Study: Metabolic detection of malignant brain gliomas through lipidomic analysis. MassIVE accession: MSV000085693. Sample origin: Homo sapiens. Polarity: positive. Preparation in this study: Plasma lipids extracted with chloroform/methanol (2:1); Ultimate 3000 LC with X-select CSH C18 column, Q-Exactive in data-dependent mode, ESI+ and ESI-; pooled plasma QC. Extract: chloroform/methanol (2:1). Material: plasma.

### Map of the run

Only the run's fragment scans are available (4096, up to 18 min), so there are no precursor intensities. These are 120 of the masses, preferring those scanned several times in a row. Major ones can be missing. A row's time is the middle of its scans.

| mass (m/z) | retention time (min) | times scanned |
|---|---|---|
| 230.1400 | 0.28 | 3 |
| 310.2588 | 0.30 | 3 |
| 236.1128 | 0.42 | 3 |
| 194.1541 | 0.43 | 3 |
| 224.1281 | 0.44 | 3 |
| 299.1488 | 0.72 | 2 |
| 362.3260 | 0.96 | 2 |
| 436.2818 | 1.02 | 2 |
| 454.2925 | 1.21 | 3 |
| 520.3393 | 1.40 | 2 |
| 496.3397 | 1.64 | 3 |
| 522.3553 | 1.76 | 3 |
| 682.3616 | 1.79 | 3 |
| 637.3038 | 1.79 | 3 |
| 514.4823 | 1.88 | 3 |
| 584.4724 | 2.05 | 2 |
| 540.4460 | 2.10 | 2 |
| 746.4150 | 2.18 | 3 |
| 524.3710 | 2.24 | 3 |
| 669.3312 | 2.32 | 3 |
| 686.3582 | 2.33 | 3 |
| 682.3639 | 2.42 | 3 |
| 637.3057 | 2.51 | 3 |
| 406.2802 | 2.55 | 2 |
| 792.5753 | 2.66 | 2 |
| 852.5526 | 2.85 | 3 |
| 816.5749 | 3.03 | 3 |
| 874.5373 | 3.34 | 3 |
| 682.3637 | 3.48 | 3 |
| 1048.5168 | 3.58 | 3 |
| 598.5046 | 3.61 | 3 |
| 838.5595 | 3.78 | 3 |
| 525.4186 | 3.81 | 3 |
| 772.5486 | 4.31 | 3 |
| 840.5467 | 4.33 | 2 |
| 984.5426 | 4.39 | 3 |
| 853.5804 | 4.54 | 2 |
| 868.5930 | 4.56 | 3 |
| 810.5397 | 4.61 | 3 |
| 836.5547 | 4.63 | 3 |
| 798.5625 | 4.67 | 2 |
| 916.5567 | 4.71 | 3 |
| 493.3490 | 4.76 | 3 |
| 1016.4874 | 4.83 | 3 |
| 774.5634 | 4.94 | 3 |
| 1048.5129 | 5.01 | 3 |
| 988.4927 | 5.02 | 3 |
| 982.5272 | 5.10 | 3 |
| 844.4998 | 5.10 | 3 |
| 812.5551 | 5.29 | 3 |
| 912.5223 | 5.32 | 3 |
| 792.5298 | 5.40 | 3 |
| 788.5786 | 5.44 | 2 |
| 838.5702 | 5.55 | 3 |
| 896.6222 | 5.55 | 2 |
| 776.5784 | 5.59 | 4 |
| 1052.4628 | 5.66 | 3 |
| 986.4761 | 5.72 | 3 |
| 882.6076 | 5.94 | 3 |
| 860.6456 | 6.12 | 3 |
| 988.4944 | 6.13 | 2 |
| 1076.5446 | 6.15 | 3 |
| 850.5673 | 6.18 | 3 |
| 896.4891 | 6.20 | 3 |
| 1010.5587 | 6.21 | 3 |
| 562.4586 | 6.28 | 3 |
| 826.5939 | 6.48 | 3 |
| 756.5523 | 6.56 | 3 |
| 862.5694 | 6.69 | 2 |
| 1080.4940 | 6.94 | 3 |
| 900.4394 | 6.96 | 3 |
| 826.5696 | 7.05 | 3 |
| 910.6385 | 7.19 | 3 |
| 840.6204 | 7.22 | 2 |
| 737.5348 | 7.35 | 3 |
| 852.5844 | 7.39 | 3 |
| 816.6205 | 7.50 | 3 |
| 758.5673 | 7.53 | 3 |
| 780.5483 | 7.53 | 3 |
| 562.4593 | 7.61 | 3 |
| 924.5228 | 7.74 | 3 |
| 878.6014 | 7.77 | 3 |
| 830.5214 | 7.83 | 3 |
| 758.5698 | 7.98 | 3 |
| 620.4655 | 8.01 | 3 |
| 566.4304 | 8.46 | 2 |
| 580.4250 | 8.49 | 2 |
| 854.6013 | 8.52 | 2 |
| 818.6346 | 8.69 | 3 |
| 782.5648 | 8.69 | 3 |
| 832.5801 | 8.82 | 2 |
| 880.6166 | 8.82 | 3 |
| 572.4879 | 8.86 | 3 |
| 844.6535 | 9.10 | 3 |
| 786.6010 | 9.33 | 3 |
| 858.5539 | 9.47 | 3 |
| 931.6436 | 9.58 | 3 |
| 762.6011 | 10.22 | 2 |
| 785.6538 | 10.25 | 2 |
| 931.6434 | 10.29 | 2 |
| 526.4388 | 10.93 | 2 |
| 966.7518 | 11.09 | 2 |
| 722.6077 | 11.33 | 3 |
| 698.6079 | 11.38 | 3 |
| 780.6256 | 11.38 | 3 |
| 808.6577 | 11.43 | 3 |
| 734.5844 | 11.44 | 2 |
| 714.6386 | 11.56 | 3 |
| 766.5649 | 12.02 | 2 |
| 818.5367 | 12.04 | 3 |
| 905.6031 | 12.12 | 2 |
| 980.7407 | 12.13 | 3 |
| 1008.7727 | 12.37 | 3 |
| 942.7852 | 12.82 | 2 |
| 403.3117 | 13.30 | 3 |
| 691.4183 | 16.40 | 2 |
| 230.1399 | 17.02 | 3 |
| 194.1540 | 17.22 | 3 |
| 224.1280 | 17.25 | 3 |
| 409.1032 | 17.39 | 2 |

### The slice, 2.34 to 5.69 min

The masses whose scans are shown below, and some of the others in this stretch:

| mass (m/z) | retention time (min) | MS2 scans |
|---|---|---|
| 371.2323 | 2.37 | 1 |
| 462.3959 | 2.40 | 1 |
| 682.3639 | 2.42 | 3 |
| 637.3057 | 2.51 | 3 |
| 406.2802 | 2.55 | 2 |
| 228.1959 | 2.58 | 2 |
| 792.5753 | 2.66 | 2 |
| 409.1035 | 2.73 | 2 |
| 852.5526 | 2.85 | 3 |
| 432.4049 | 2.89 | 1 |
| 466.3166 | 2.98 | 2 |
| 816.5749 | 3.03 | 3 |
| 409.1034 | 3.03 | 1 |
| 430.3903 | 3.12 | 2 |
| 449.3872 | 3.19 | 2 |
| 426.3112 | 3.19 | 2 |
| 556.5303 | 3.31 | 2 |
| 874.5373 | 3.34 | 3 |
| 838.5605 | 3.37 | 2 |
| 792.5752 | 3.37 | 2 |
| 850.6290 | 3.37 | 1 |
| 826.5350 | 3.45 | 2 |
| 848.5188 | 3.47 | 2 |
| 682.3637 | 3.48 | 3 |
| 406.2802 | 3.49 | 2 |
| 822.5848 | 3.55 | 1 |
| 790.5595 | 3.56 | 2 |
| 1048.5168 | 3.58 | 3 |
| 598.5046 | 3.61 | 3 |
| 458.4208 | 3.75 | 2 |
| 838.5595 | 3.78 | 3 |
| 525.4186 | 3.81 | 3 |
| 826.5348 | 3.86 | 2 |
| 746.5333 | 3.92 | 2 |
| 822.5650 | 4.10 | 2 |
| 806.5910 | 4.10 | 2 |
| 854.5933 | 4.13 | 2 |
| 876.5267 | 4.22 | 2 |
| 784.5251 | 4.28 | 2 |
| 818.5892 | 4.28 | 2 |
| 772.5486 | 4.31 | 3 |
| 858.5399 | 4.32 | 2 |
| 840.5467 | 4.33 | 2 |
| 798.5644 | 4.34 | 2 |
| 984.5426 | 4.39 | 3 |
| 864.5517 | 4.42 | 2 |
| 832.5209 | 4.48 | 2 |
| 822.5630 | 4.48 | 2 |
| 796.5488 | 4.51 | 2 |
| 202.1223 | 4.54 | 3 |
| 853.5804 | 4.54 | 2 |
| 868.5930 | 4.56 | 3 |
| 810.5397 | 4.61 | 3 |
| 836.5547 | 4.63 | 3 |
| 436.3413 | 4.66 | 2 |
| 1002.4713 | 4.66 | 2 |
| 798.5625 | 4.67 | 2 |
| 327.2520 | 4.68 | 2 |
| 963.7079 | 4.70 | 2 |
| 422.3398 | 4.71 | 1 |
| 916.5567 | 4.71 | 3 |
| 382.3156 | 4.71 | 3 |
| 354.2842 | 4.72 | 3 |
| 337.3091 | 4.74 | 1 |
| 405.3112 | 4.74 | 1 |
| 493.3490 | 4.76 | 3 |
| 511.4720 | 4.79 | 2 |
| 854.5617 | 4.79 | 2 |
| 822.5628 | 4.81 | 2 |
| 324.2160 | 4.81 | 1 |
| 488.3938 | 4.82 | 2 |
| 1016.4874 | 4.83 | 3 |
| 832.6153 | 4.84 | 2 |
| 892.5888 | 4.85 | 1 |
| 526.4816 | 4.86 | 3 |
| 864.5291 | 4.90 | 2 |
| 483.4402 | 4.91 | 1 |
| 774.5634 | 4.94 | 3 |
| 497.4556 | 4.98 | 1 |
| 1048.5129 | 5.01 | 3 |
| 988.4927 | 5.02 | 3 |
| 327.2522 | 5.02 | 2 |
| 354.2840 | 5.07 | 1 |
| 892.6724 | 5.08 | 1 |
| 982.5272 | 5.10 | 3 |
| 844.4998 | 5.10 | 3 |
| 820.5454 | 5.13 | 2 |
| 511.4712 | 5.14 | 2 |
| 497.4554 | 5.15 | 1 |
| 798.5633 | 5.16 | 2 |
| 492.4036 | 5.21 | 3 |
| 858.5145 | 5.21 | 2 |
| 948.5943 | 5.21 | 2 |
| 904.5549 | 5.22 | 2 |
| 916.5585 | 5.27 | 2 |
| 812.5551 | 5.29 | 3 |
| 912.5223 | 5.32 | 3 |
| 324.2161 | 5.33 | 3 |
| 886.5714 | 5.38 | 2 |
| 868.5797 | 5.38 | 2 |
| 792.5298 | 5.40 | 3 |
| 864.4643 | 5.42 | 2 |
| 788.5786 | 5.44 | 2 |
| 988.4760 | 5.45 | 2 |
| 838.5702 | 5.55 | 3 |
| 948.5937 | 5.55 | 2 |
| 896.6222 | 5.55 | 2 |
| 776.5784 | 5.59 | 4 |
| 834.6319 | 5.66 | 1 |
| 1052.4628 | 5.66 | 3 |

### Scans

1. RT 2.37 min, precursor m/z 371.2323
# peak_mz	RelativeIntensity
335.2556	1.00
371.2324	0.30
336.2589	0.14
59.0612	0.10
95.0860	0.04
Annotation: C19H37ClNaO3+; most likely C19H37ClO3 as [M+Na]+. No structure assigned.
Annotated peaks: 371.2324 precursor; 335.2556 C19H36NaO3+ (loss of HCl); 95.0860 C7H11+
Chance of each structure for C19H37ClO3 [M+Na]+: methyl 9-chloro-10-hydroxyoctadecanoate, CCCCCCCCC(O)C(Cl)CCCCCCCC(=O)OC (0.11); methyl 10-chloro-9-hydroxyoctadecanoate, CCCCCCCCC(Cl)C(O)CCCCCCCC(=O)OC (0.09); (3-chloro-2-hydroxypropyl) hexadecanoate, CCCCCCCCCCCCCCCC(=O)OCC(O)CCl (0.08); methyl 11-chloro-12-hydroxyoctadecanoate, CCCCCCC(O)C(Cl)CCCCCCCCCC(=O)OC (0.06); methyl 12-chloro-11-hydroxyoctadecanoate, CCCCCCC(Cl)C(O)CCCCCCCCCC(=O)OC (0.05); other (0.61)

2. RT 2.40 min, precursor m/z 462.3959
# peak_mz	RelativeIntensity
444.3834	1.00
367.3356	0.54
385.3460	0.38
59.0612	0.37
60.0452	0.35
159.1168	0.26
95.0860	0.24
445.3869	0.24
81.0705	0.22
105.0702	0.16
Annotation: Best ion formula, uncertain: C29H52NO3+. Likely class: Steroids and steroid derivatives.
Annotated peaks: 444.3834 C29H50NO2+ (loss of H2O); 385.3460 C27H45O+ (loss of C2H7NO2); 367.3356 C27H43+; 159.1168 C12H15+; 105.0702 C8H9+; 95.0860 C7H11+; 81.0705 C6H9+; 60.0452 C2H6NO+

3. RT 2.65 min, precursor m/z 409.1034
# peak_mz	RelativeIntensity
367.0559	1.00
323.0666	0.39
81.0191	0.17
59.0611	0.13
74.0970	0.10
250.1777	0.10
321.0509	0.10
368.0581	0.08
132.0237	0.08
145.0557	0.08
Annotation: Precursor loses C3H6 to 367.0559. Low-mass fragments fit 74.0970 C4H12N+, 59.0611 C2H7N2+.

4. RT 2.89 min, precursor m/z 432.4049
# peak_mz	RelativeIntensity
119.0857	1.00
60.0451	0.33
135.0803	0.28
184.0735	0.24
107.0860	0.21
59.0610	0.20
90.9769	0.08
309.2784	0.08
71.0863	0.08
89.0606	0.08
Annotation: Ranked ion formulas (unconfirmed): C25H54NO4+ 0.80. Assuming C25H54NO4+: fragment formulas: 135.0803 C9H11O+, 119.0857 C9H11+, 107.0860 C8H11+, 71.0863 C5H11+.

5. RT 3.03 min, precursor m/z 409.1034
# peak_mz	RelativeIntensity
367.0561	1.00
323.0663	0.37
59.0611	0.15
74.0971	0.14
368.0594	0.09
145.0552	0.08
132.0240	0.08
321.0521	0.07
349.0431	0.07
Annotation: Precursor loses C3H6 to 367.0561. Low-mass fragments fit 74.0971 C4H12N+, 59.0611 C2H7N2+.

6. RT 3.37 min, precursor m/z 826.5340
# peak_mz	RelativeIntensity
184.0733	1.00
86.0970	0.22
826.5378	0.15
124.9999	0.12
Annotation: Level 3: PC 40:10 | C48H76NO8P | [M+H]+.
Annotated peaks: 826.5378 precursor; 184.0733 C5H15NO4P+; 124.9999 C2H6O4P+; 86.0970 C5H12N+

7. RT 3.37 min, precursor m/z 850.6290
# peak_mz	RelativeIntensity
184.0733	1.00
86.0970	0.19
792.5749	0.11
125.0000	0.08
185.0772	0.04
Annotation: The ion is C49H89NO8P+.
Annotated peaks: 184.0733 C5H15NO4P+; 125.0000 C2H6O4P+; 86.0970 C5H12N+

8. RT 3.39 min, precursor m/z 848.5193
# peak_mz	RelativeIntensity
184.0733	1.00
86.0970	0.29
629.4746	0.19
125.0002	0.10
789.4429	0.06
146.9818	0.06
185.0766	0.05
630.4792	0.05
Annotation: Appears at about the same time as scan 6, and together they fit one molecule, C48H76NO8P, as [M+H]+ there and [M+Na]+ here. The ion is then C48H76NNaO8P+.
Annotated peaks: 146.9818 C2H5NaO4P+; 86.0970 C5H12N+

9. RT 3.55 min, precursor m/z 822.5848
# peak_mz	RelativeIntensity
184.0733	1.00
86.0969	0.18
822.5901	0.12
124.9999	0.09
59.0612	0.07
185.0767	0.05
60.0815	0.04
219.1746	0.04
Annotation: Low-mass fragments fit 86.0969 C5H12N+, 59.0612 C2H7N2+.

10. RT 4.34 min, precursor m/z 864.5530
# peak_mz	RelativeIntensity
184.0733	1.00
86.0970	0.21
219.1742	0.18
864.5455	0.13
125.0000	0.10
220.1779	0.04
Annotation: Formula only (level 4): ion C51H79NO8P+; adduct uncertain.
Annotated peaks: 219.1742 C15H23O+; 184.0733 C5H15NO4P+; 125.0000 C2H6O4P+; 86.0970 C5H12N+

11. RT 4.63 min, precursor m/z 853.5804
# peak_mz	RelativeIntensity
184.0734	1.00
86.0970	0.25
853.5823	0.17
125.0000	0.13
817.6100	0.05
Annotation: Best ion formula, uncertain: C45H84NNaO10P+. What was isolated is the M+1 isotope of that ion.

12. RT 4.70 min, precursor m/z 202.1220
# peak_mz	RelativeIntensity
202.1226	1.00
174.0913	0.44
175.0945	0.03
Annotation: [M+H]+ of C13H15NO; best candidate, uncertain: 6-ethoxy-2,4-dimethylquinoline, CCOc1ccc2nc(C)cc(C)c2c1.
Annotated peaks: 202.1226 precursor; 174.0913 C11H12NO+ (loss of C2H4)
Chance of each structure for C13H15NO [M+H]+: 6-ethoxy-2,4-dimethylquinoline, CCOc1ccc2nc(C)cc(C)c2c1 (0.67); other (0.33)

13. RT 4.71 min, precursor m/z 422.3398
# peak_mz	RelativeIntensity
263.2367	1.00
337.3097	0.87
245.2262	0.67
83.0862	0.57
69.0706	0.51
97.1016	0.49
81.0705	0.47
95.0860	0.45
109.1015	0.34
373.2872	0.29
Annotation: Low-mass fragments fit 109.1015 C8H13+, 97.1016 C7H13+, 95.0860 C7H11+, 83.0862 C6H11+, 81.0705 C6H9+, 69.0706 C5H9+.

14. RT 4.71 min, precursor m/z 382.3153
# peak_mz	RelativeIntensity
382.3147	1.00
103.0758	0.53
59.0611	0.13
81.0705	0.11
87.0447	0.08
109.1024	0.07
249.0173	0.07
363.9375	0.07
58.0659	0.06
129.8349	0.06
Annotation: Low-mass fragments fit 109.1024 C8H13+, 87.0447 C4H7O2+, 81.0705 C6H9+, 59.0611 C2H7N2+, 58.0659 C3H8N+.

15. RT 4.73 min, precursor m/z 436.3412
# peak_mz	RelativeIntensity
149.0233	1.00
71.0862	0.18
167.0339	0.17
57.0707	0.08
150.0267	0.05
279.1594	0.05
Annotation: C26H46NO4+; most likely C26H42O4 as [M+NH4]+. No structure assigned.
Annotated peaks: 279.1594 C16H23O4+; 167.0339 C8H7O4+; 149.0233 C8H5O3+; 71.0862 C5H11+; 57.0707 C4H9+
Chance of each structure for C26H42O4 [M+NH4]+: Dinonyl phthalate, CCCCCCCCCOC(=O)c1ccccc1C(=O)OCCCCCCCCC (0.11); Octyl decyl phthalate, CCCCCCCCCCOC(=O)c1ccccc1C(=O)OCCCCCCCC (0.05); 1-O-heptyl 2-O-undecyl benzene-1,2-dicarboxylate, CCCCCCCCCCCOC(=O)c1ccccc1C(=O)OCCCCCCC (0.04); bis(2-ethylheptyl) benzene-1,2-dicarboxylate, CCCCCC(CC)COC(=O)c1ccccc1C(=O)OCC(CC)CCCCC (0.03); other (0.77)

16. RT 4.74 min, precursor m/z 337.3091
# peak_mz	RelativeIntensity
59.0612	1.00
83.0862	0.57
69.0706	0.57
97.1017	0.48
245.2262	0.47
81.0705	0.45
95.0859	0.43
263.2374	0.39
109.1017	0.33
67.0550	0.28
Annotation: The ion is C22H41O2+.
Annotated peaks: 263.2374 C18H31O+ (loss of C4H10O); 109.1017 C8H13+; 97.1017 C7H13+; 95.0859 C7H11+; 83.0862 C6H11+; 81.0705 C6H9+; 69.0706 C5H9+; 67.0550 C5H7+

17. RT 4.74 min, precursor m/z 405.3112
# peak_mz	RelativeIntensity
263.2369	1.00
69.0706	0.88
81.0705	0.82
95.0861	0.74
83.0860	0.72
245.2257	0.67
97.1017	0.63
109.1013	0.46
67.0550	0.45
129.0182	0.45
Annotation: Ranked ion formulas (unconfirmed): C24H41N2O3+ 0.68. The first would be C24H40N2O3 as [M+H]+. Assuming C24H41N2O3+: fragments: 263.2369 C18H31O+, 245.2257 C18H29+, 109.1013 C8H13+, 97.1017 C7H13+, 95.0861 C7H11+, 83.0860 C6H11+, 81.0705 C6H9+, 69.0706 C5H9+, 67.0550 C5H7+.

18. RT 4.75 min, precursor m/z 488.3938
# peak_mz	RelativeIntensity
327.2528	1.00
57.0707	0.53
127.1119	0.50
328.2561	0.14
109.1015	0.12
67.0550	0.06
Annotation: Best ion formula, uncertain: C27H54NO6+.
Annotated peaks: 327.2528 C19H35O4+; 127.1119 C8H15O+; 109.1015 C8H13+; 67.0550 C5H7+; 57.0707 C4H9+

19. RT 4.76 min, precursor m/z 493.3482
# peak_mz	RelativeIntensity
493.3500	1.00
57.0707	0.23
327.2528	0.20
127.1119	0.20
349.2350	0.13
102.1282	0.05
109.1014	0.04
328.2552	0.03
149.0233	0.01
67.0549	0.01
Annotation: Best ion formula, uncertain: C27H50NaO6+.
Annotated peaks: 493.3500 precursor; 349.2350 C19H34NaO4+; 149.0233 C8H5O3+; 127.1119 C8H15O+; 109.1014 C8H13+; 67.0549 C5H7+; 57.0707 C4H9+

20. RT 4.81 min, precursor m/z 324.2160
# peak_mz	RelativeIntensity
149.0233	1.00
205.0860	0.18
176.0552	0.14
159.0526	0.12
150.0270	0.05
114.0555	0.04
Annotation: Tentatively 2-O-(3-methylbutyl) 1-O-pentyl benzene-1,2-dicarboxylate, CCCCCOC(=O)c1ccccc1C(=O)OCCC(C)C or a related isomer (C18H26O4, [M+NH4]+). Likely class: Benzene and substituted derivatives.
Annotated peaks: 149.0233 C8H5O3+

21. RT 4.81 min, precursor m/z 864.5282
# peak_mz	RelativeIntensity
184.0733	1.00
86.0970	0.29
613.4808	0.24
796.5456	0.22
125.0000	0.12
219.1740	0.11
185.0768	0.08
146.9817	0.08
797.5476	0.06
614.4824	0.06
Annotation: Low-mass fragments fit 86.0970 C5H12N+.

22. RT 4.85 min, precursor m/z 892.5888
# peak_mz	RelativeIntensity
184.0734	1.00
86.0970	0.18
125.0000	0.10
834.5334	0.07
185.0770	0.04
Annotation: Level 4: C53H83NO8P+.
Annotated peaks: 184.0734 C5H15NO4P+; 125.0000 C2H6O4P+; 86.0970 C5H12N+

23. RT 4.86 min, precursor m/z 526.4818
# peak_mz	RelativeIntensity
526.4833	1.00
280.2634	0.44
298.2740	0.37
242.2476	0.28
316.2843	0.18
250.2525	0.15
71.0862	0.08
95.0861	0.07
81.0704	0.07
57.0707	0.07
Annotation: The ion is C32H64NO4+.
Annotated peaks: 526.4833 precursor; 316.2843 C18H38NO3+; 298.2740 C18H36NO2+; 280.2634 C18H34NO+; 250.2525 C17H32N+; 242.2476 C15H32NO+; 95.0861 C7H11+; 81.0704 C6H9+; 71.0862 C5H11+; 57.0707 C4H9+

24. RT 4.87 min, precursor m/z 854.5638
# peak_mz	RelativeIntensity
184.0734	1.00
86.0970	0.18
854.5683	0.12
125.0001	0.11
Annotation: Fragments are those of a phosphatidylcholine. Mass fits PC 42:10, C50H80NO8P, as [M+H]+.
Annotated peaks: 854.5683 precursor; 184.0734 C5H15NO4P+; 125.0001 C2H6O4P+; 86.0970 C5H12N+

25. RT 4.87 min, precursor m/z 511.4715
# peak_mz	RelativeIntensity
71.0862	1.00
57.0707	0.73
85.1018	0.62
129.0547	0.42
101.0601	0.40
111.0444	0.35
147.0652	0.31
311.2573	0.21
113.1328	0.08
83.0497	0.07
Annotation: The ion is C32H63O4+.
Annotated peaks: 311.2573 C19H35O3+; 147.0652 C6H11O4+; 129.0547 C6H9O3+; 113.1328 C8H17+; 111.0444 C6H7O2+; 101.0601 C5H9O2+; 85.1018 C6H13+; 83.0497 C5H7O+; 71.0862 C5H11+; 57.0707 C4H9+

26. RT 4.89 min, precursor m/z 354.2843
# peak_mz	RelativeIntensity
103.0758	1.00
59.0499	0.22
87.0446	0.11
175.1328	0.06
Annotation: C17H40NO6+; most likely C17H36O6 as [M+NH4]+. No structure assigned.
Annotated peaks: 175.1328 C9H19O3+; 103.0758 C5H11O2+; 87.0446 C4H7O2+; 59.0499 C3H7O+
Chance of each structure for C17H36O6 [M+NH4]+: CCCCOCCOCCOCOCCOCCOCCCC (0.42); other (0.58)

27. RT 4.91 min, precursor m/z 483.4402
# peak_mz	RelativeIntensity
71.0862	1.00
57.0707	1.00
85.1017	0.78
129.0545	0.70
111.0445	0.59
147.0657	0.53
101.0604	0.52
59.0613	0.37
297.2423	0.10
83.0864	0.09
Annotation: C30H59O4+; most likely C30H58O4 as [M+H]+. No structure assigned.
Annotated peaks: 297.2423 C18H33O3+; 147.0657 C6H11O4+; 129.0545 C6H9O3+; 111.0445 C6H7O2+; 101.0604 C5H9O2+; 85.1017 C6H13+; 83.0864 C6H11+; 71.0862 C5H11+; 57.0707 C4H9+
Chance of each structure for C30H58O4 [M+H]+: bis(10-methylundecyl) hexanedioate, CC(C)CCCCCCCCCOC(=O)CCCCC(=O)OCCCCCCCCCC(C)C (0.24); didodecyl hexanedioate, CCCCCCCCCCCCOC(=O)CCCCC(=O)OCCCCCCCCCCCC (0.09); bis(2-ethyldecyl) hexanedioate, CCCCCCCCC(CC)COC(=O)CCCCC(=O)OCC(CC)CCCCCCCC (0.05); bis(2-butyloctyl) hexanedioate, CCCCCCC(CCCC)COC(=O)CCCCC(=O)OCC(CCCC)CCCCCC (0.04); other (0.58)

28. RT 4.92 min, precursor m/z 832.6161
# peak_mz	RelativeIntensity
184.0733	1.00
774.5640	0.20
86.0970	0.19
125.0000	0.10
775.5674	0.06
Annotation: Level 4: C49H87NO7P+.
Annotated peaks: 184.0733 C5H15NO4P+; 125.0000 C2H6O4P+; 86.0970 C5H12N+

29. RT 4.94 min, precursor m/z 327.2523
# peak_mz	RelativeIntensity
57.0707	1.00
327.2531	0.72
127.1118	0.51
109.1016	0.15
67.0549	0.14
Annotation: The ion is C19H35O4+. May be an in-source fragment.
Annotated peaks: 327.2531 precursor; 127.1118 C8H15O+; 109.1016 C8H13+; 67.0549 C5H7+; 57.0707 C4H9+

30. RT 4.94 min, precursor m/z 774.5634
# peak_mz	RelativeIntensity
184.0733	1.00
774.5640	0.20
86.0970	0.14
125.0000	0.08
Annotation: The ion is C42H81NO9P+. Likely class: Glycerophospholipids.
Annotated peaks: 774.5640 precursor; 184.0733 C5H15NO4P+; 125.0000 C2H6O4P+; 86.0970 C5H12N+

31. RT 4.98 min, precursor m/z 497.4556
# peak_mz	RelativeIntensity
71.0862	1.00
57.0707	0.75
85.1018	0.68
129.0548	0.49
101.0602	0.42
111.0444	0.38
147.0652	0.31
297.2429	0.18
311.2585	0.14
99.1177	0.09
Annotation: The ion is C31H61O4+.
Annotated peaks: 311.2585 C19H35O3+; 297.2429 C18H33O3+; 147.0652 C6H11O4+; 129.0548 C6H9O3+; 111.0444 C6H7O2+; 101.0602 C5H9O2+; 99.1177 C7H15+; 85.1018 C6H13+; 71.0862 C5H11+; 57.0707 C4H9+

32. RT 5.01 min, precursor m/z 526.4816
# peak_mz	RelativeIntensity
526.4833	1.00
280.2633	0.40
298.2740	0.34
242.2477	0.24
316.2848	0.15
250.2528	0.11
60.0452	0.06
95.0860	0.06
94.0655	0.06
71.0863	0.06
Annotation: The ion is C32H64NO4+.
Annotated peaks: 526.4833 precursor; 316.2848 C18H38NO3+; 298.2740 C18H36NO2+; 280.2633 C18H34NO+; 250.2528 C17H32N+; 242.2477 C15H32NO+; 95.0860 C7H11+; 94.0655 C6H8N+; 71.0863 C5H11+; 60.0452 C2H6NO+

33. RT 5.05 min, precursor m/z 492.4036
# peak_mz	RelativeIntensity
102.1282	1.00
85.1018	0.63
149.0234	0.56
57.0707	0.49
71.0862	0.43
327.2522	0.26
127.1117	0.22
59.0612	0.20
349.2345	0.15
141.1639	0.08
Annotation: The ion is C30H54NO4+.
Annotated peaks: 327.2522 C19H35O4+; 149.0234 C8H5O3+; 141.1639 C10H21+; 127.1117 C8H15O+; 85.1018 C6H13+; 71.0862 C5H11+; 57.0707 C4H9+

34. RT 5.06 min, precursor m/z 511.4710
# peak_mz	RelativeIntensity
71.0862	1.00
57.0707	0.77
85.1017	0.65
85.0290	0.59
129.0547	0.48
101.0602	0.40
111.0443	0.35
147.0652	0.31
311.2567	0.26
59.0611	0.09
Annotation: The ion is C32H63O4+. Likely class: Fatty Acyls.
Annotated peaks: 147.0652 C6H11O4+; 129.0547 C6H9O3+; 111.0443 C6H7O2+; 101.0602 C5H9O2+; 85.1017 C6H13+; 85.0290 C4H5O2+; 71.0862 C5H11+; 57.0707 C4H9+

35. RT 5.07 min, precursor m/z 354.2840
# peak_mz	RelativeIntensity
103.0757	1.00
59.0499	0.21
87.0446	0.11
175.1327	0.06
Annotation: C17H40NO6+; most likely C17H36O6 as [M+NH4]+. No structure assigned.
Annotated peaks: 175.1327 C9H19O3+; 103.0757 C5H11O2+; 87.0446 C4H7O2+; 59.0499 C3H7O+
Chance of each structure for C17H36O6 [M+NH4]+: CCCCOCCOCCOCOCCOCCOCCCC (0.42); other (0.58)

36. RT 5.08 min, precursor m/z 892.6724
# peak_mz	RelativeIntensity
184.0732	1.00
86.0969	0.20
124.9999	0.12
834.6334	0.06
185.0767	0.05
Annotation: [M+H]+ of PC 44:5, C52H94NO8P.
Annotated peaks: 184.0732 C5H15NO4P+; 124.9999 C2H6O4P+; 86.0969 C5H12N+

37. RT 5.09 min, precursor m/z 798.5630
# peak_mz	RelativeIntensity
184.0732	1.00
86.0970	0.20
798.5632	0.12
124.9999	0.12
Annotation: [M+H]+ of PC 36:4;O, C44H80NO9P.
Annotated peaks: 798.5632 precursor; 184.0732 C5H15NO4P+; 124.9999 C2H6O4P+; 86.0970 C5H12N+

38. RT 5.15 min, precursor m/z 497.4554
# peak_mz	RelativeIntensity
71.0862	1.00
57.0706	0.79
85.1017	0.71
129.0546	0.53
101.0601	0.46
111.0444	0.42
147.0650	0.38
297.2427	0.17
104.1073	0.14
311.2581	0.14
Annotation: The ion is C31H61O4+.
Annotated peaks: 311.2581 C19H35O3+; 297.2427 C18H33O3+; 147.0650 C6H11O4+; 129.0546 C6H9O3+; 111.0444 C6H7O2+; 101.0601 C5H9O2+; 85.1017 C6H13+; 71.0862 C5H11+; 57.0706 C4H9+

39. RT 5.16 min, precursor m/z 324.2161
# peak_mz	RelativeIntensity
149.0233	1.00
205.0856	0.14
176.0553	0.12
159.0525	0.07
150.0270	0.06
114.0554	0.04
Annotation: C18H30NO4+; most likely C18H26O4 as [M+NH4]+. No structure assigned.
Annotated peaks: 149.0233 C8H5O3+

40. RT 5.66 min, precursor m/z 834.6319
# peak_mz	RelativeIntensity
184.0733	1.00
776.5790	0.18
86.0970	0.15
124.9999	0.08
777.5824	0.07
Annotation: The ion is C49H89NO7P+.
Annotated peaks: 776.5790 C46H81O7P+•; 184.0733 C5H15NO4P+; 124.9999 C2H6O4P+; 86.0970 C5H12N+

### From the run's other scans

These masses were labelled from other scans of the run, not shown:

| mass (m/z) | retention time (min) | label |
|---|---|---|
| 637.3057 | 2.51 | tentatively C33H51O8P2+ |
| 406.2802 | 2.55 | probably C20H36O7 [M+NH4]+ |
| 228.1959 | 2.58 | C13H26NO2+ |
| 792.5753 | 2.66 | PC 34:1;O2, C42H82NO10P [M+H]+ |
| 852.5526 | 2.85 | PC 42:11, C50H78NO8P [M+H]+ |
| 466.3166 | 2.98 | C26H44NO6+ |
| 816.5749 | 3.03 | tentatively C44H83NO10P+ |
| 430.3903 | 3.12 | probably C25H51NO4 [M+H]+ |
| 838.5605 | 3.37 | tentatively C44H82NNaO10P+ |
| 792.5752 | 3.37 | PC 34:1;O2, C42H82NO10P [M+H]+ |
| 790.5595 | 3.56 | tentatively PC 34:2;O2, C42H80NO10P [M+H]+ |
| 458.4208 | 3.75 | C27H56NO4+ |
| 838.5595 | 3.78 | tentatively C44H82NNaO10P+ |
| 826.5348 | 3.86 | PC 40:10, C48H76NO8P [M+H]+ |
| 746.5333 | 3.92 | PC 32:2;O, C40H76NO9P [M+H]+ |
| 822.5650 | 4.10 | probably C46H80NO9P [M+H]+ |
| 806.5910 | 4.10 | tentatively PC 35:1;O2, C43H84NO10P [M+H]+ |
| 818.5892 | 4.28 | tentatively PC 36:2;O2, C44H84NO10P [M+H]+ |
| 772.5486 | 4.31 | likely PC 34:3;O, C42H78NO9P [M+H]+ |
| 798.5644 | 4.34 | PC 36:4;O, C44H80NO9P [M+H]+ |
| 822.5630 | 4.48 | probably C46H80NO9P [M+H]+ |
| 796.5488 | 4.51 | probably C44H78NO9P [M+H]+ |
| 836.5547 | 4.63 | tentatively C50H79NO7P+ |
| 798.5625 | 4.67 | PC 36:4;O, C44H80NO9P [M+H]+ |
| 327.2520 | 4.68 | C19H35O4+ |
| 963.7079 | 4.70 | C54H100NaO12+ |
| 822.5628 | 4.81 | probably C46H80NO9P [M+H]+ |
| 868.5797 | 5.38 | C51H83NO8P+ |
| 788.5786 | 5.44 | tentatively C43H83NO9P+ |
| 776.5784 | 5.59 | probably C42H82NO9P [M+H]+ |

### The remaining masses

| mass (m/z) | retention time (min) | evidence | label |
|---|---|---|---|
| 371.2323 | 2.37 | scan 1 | probably C19H37ClO3 [M+Na]+ |
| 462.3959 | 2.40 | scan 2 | tentatively C29H52NO3+ |
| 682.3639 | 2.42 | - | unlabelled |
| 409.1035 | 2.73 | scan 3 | unlabelled |
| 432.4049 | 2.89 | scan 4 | unlabelled |
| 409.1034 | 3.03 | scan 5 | unlabelled |
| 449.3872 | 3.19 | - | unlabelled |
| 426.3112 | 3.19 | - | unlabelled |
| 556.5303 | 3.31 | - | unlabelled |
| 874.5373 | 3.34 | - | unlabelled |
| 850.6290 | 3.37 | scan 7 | C49H89NO8P+ |
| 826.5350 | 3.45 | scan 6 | PC 40:10, C48H76NO8P [M+H]+ |
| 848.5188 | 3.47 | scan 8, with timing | probably [M+Na]+ of the molecule that gives 826.5350 (PC 40:10) |
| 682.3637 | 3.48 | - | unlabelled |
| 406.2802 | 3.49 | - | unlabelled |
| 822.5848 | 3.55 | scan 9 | unlabelled |
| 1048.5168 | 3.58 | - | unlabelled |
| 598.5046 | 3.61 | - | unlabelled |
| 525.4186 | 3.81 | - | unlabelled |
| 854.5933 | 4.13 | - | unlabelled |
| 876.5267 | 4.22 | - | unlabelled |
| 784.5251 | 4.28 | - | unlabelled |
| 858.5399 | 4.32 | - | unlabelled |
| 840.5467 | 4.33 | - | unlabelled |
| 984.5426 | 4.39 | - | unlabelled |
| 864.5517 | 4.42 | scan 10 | C51H79NO8P+ |
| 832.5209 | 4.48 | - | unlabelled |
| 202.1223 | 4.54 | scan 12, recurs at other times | tentatively 6-ethoxy-2,4-dimethylquinoline, C13H15NO [M+H]+ (perhaps background, or a peak's tail) |
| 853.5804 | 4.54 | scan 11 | perhaps an isotope peak of C45H84NNaO10P+ |
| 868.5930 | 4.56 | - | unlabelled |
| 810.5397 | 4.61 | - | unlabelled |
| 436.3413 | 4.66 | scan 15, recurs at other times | probably C26H42O4 [M+NH4]+ (perhaps background, or a peak's tail) |
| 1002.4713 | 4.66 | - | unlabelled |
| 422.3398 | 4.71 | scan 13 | unlabelled |
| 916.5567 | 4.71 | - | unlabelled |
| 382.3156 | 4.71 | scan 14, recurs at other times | unlabelled (perhaps background, or a peak's tail) |
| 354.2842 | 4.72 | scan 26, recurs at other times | probably C17H36O6 [M+NH4]+ (perhaps background, or a peak's tail) |
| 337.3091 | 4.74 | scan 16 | C22H41O2+ |
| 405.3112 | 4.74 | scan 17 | unlabelled |
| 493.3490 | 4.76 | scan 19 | tentatively C27H50NaO6+ |
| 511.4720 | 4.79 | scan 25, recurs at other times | C32H63O4+ (perhaps background, or a peak's tail) |
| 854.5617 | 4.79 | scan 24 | PC 42:10, C50H80NO8P [M+H]+ |
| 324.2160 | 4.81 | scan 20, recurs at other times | tentatively 2-O-(3-methylbutyl) 1-O-pentyl benzene-1,2-dicarboxylate or an isomer, C18H26O4 [M+NH4]+, usually a lab contaminant (perhaps background, or a peak's tail) |
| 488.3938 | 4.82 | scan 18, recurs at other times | tentatively C27H54NO6+ (perhaps background, or a peak's tail) |
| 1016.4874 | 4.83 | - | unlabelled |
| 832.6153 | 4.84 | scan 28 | C49H87NO7P+ |
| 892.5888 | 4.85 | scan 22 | C53H83NO8P+ |
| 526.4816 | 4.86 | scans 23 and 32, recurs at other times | C32H64NO4+ (perhaps background, or a peak's tail) |
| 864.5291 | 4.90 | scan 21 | unlabelled |
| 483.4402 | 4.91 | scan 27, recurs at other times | probably C30H58O4 [M+H]+ (perhaps background, or a peak's tail) |
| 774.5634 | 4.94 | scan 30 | C42H81NO9P+ |
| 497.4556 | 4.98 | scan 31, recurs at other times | C31H61O4+ (perhaps background, or a peak's tail) |
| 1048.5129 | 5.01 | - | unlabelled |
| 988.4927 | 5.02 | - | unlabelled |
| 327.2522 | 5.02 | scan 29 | C19H35O4+ |
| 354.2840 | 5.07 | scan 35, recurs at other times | probably C17H36O6 [M+NH4]+ (perhaps background, or a peak's tail) |
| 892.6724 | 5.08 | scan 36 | PC 44:5, C52H94NO8P [M+H]+ |
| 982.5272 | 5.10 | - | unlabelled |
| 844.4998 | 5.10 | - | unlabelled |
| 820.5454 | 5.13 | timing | probably [M+Na]+ of the molecule that gives 798.5633 (PC 36:4;O) |
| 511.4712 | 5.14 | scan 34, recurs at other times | C32H63O4+ (perhaps background, or a peak's tail) |
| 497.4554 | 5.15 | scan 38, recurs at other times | C31H61O4+ (perhaps background, or a peak's tail) |
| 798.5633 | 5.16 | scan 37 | PC 36:4;O, C44H80NO9P [M+H]+ |
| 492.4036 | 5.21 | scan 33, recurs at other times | C30H54NO4+ (perhaps background, or a peak's tail) |
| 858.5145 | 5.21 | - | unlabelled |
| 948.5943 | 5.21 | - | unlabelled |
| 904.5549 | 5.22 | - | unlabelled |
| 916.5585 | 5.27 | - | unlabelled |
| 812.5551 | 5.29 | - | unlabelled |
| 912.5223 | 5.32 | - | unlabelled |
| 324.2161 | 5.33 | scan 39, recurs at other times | probably C18H26O4 [M+NH4]+ (perhaps background, or a peak's tail) |
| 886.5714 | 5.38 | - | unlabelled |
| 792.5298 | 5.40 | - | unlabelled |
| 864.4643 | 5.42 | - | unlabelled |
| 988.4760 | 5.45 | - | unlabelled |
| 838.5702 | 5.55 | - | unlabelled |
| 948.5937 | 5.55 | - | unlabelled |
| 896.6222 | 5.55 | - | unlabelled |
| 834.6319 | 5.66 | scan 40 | C49H89NO7P+ |
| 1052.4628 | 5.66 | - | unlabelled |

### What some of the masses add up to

- At 3.45 min, 2 masses probably come from one molecule, PC 40:10 (C48H76NO8P): 826.5350 [M+H]+ and 848.5188 [M+Na]+.
- At 5.16 min, 2 masses probably come from one molecule, PC 36:4;O (C44H80NO9P): 798.5633 [M+H]+ and 820.5454 [M+Na]+.